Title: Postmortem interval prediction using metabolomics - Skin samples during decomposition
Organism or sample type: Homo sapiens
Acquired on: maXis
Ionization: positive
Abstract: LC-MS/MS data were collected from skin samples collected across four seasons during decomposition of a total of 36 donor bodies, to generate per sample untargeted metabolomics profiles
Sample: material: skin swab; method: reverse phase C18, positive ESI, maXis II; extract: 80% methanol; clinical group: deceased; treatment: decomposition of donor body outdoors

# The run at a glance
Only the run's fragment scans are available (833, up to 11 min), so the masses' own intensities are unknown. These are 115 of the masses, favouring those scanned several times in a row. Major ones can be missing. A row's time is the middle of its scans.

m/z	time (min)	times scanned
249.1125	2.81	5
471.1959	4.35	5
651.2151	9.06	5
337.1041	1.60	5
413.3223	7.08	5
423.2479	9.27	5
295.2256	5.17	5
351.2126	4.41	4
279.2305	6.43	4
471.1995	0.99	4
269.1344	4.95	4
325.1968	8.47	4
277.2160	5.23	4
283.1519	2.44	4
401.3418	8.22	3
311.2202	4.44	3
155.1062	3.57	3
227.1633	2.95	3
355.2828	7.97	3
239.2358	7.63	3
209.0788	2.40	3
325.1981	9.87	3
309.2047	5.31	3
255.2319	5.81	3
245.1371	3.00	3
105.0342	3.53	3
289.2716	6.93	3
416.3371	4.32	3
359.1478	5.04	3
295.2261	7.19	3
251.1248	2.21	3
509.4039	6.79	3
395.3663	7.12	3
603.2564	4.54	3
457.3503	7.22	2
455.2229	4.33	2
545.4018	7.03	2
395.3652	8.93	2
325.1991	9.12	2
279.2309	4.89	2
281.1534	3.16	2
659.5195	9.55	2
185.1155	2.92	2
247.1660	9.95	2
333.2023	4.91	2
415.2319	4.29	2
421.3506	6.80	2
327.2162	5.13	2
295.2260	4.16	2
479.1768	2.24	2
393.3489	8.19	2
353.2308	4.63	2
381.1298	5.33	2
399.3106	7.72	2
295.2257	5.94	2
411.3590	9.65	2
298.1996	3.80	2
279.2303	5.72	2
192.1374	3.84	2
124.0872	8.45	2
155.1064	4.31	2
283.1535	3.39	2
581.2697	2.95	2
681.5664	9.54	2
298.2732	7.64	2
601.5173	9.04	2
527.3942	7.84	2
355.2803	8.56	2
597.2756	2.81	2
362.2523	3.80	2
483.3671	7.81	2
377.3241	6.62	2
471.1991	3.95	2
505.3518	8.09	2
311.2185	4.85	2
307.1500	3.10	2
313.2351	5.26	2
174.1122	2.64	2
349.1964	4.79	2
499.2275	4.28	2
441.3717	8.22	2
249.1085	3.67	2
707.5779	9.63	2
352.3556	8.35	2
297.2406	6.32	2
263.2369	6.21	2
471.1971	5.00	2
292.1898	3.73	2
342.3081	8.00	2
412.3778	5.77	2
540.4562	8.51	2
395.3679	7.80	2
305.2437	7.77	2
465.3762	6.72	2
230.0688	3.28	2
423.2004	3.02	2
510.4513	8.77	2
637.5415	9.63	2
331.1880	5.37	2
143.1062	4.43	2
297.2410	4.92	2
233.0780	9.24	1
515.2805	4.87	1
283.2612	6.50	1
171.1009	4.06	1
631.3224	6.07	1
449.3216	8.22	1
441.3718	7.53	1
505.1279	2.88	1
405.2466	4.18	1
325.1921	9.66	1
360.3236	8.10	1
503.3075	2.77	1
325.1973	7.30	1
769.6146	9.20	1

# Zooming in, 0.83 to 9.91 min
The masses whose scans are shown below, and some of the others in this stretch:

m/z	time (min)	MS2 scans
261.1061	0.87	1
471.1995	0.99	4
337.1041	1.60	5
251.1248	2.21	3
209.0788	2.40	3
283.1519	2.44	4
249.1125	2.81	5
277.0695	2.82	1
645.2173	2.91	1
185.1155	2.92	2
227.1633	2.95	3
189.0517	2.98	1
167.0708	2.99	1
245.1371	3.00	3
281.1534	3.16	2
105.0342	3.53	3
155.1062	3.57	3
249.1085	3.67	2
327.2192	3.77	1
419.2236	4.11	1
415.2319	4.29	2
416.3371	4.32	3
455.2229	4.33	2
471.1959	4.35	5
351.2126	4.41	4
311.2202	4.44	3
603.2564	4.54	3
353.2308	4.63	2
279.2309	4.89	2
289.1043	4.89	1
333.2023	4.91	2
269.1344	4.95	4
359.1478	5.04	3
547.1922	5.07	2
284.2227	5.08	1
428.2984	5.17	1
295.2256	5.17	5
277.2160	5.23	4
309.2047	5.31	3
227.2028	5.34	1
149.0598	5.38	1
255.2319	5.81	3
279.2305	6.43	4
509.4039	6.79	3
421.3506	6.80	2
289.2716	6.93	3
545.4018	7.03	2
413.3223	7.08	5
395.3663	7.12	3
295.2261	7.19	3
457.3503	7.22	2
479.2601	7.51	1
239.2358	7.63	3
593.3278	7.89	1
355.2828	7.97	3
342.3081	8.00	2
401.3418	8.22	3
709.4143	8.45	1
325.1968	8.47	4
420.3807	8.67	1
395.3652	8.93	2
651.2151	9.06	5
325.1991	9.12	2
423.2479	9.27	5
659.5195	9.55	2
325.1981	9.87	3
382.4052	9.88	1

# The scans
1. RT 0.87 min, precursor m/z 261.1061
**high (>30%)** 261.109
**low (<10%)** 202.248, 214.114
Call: Tentative composition C13H18NaO4+. Another ion of the same compound would help confirm this.

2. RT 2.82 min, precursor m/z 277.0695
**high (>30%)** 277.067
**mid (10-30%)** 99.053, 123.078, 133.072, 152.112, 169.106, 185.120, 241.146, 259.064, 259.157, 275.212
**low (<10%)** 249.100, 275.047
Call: The ion is C12H14NaO6+. Another ion of the same compound would help confirm this. Much of the strong signal is not assigned to this ion.

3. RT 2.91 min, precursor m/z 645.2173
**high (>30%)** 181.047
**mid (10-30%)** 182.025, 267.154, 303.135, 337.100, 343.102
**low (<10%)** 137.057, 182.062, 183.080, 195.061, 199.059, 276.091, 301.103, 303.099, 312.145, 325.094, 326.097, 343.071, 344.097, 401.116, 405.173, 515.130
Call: Tentative composition C32H37O14+. This scan alone may not settle the call. Much of the strong signal is not assigned to this ion.

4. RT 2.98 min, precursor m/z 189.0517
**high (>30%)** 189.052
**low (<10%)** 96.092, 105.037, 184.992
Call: Tentative composition C9H10NaO3+.

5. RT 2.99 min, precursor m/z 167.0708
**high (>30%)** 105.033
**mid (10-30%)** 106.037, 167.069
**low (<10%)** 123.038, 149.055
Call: [M+H]+ of C9H10O3, probably 2-Hydroxyethyl benzoate, O=C(OCCO)c1ccccc1. Estimated probability 0.71.
Possible structures for C9H10O3 [M+H]+ (probability): 2-Hydroxyethyl benzoate, O=C(OCCO)c1ccccc1 (71%); other (29%)
Peak formulas, by exact mass: 105.033: C7H5O+ benzoyl; 167.069: C9H11O3+ precursor

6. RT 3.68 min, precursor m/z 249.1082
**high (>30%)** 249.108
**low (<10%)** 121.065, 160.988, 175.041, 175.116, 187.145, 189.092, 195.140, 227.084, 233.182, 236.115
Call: Tentative composition C12H18NaO4+. Another ion of the same compound would help confirm this.

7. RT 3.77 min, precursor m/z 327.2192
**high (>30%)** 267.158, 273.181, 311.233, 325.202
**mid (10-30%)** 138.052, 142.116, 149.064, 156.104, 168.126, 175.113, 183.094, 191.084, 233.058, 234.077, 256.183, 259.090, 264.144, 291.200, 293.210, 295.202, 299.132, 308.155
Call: Tentative composition C18H31O5+. This scan alone may not settle the call. Much of the strong signal is not assigned to this ion.

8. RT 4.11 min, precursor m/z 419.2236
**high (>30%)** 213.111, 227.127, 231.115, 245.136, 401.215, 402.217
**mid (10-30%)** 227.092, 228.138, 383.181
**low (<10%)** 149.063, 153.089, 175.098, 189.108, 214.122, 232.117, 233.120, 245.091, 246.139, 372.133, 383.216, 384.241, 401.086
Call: Tentative composition C20H35O9+.
Peak formulas, by exact mass: 175.098: C8H15O4+; 213.111: C11H17O4+; 227.092: C11H15O5+ loss of C9H20O4; 227.127: C12H19O4+ loss of C8H16O5; 245.136: C12H21O5+ loss of C8H14O4; 401.215: C20H33O8+ loss of H2O

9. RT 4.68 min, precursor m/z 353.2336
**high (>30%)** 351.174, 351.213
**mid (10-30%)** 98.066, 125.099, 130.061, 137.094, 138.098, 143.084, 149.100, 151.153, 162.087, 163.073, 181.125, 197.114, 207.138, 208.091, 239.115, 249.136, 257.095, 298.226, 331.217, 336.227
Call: Tentative composition C20H33O5+. This scan alone may not settle the call.

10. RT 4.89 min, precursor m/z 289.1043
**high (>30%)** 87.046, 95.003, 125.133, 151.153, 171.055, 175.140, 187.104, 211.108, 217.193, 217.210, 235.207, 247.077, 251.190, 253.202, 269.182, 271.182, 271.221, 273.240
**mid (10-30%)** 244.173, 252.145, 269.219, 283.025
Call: Fragments with one fitting formula: 87.046 C4H7O2+.

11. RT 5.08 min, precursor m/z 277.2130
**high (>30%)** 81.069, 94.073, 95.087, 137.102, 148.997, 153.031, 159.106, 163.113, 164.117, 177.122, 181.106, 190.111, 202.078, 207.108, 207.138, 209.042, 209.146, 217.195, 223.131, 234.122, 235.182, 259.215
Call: Tentative composition C18H29O2+. This scan alone may not settle the call. Much of the strong signal is not assigned to this ion.

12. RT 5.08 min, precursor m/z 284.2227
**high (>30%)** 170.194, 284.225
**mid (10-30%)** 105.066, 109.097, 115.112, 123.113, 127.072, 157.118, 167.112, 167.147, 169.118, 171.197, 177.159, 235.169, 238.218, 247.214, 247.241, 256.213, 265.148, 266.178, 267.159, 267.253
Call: Tentative composition C16H30NO3+. This scan alone may not settle the call.

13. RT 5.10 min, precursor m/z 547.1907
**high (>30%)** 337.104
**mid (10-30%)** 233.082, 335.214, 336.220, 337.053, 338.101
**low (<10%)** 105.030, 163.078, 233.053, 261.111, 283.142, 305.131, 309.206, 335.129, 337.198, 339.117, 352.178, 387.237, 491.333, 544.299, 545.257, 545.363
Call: Candidate ion formulas, none certain: C26H31N2O11+ 0.10.

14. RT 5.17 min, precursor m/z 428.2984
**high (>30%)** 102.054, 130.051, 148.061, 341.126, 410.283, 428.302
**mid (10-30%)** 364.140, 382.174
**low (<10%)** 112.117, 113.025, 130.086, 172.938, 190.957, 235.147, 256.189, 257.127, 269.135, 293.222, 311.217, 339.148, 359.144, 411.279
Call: Tentative composition C23H42NO6+. Estimated probability 0.65.
Peak formulas, by exact mass: 102.054: C4H8NO2+; 113.025: C5H5O3+; 130.051: C5H8NO3+; 130.086: C6H12NO2+; 148.061: C5H10NO4+; 235.147: C18H19+; 256.189: C14H26NO3+ loss of C9H16O3; 411.279: C23H39O6+ loss of NH3; 428.302: C23H42NO6+ precursor

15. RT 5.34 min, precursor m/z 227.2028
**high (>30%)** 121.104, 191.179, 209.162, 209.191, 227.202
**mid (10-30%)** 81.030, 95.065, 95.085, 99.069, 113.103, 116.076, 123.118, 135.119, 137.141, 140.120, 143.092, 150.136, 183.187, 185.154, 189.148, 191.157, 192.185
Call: Fragments with one fitting formula: 123.118 C9H15+.

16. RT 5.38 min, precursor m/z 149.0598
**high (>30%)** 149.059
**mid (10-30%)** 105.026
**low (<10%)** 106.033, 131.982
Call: Tentative composition C9H9O2+. Possibly formed in the source.

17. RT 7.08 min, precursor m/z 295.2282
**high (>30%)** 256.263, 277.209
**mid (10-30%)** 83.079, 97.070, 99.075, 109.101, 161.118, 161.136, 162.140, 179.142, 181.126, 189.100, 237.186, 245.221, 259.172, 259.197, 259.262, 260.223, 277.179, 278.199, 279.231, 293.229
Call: The ion is C18H31O3+. This scan alone may not settle the call. Much of the strong signal is not assigned to this ion.

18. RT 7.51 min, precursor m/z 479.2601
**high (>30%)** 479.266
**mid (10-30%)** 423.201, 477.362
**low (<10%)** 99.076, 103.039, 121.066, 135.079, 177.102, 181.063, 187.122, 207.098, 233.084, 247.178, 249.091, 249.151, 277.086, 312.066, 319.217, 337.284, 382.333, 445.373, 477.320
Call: Neutral losses: C4H8 to 423.201. Fragments with one fitting formula: 103.039 C4H7O3+.

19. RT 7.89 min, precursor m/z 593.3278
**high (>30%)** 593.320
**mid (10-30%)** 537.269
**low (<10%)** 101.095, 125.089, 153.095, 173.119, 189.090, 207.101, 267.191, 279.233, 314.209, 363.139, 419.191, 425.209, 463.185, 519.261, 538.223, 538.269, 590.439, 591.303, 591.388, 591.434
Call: Neutral losses: C4H8 to 537.269.

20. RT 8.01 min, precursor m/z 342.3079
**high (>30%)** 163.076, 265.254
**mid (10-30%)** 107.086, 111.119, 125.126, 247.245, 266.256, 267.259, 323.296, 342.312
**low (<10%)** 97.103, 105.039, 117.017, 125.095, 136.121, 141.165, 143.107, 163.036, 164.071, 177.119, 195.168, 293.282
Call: Fragments with one fitting formula: 141.165 C10H21+.

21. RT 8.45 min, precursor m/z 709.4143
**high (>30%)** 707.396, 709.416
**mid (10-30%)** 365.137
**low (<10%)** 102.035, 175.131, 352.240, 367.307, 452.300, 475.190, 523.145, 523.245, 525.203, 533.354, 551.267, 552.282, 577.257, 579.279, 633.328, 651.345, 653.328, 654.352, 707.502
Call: Not annotated.

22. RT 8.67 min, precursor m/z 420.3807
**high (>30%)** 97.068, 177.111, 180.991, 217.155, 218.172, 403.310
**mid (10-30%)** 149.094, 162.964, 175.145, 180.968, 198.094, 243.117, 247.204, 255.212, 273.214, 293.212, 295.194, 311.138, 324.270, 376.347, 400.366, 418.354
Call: Tentative composition C27H50NO2+. This scan alone may not settle the call. Much of the strong signal is not assigned to this ion.

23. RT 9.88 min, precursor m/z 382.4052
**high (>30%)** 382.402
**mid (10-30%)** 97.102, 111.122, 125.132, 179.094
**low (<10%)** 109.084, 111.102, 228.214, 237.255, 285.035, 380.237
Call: Fragments with one fitting formula: 125.132 C9H17+, 97.102 C7H13+.

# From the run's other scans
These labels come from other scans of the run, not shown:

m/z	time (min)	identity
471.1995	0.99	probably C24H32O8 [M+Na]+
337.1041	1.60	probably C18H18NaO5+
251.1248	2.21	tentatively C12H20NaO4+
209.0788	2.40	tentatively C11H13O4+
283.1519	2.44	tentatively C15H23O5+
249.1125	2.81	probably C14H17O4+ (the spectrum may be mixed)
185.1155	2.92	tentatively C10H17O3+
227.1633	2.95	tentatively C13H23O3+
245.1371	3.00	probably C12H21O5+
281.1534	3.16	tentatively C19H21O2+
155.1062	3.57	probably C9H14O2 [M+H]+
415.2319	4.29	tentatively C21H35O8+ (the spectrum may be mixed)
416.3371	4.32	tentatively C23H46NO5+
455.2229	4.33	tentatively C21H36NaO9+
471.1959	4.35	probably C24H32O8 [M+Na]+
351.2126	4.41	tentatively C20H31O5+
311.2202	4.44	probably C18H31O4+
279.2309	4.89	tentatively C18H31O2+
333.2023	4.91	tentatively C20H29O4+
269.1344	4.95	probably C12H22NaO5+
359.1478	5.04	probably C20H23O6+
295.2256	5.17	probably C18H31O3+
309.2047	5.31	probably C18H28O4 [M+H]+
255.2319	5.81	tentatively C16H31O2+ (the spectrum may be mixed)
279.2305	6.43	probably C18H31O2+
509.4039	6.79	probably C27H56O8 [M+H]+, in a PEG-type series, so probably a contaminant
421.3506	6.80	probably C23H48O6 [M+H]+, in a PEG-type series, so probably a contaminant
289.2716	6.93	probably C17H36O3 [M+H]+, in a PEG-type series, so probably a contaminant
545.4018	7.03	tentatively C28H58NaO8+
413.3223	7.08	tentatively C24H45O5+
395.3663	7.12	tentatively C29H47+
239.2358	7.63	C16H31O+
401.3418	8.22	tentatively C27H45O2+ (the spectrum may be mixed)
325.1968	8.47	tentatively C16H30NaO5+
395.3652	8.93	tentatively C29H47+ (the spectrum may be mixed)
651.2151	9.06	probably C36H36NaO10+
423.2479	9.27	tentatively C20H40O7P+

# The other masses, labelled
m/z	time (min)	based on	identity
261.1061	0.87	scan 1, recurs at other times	tentatively C13H18NaO4+ (perhaps background, or a peak's tail)
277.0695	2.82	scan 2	probably C12H14NaO6+ (the spectrum may be mixed)
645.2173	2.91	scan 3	tentatively C32H37O14+ (the spectrum may be mixed)
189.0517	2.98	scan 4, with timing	probably [M+Na]+ of the molecule that gives 167.0708 (likely 2-Hydroxyethyl benzoate), usually a lab contaminant
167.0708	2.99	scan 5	likely 2-Hydroxyethyl benzoate, C9H10O3 [M+H]+, usually a lab contaminant
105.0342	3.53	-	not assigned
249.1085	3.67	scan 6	tentatively C12H18NaO4+
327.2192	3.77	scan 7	tentatively C18H31O5+ (the spectrum may be mixed)
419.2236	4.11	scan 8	tentatively C20H35O9+
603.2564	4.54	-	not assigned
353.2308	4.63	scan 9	tentatively C20H33O5+
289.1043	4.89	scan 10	not assigned
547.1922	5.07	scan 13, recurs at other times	not assigned (perhaps background, or a peak's tail)
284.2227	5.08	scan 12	tentatively C16H30NO3+
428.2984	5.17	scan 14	tentatively C23H42NO6+
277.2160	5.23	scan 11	tentatively C18H29O2+ (the spectrum may be mixed)
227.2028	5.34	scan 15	not assigned
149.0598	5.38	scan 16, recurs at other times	tentatively C9H9O2+ (perhaps background, or a peak's tail)
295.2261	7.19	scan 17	probably C18H31O3+ (the spectrum may be mixed)
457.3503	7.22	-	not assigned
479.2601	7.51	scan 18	not assigned
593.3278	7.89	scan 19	not assigned
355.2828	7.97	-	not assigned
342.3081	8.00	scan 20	not assigned
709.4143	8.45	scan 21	not assigned
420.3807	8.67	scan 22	tentatively C27H50NO2+ (the spectrum may be mixed)
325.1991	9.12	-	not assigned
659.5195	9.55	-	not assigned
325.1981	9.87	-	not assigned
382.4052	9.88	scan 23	not assigned

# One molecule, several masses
- At 2.99 min, 2 masses probably come from one molecule, likely 2-Hydroxyethyl benzoate (C9H10O3), usually a lab contaminant: 167.0708 [M+H]+ and 189.0517 [M+Na]+.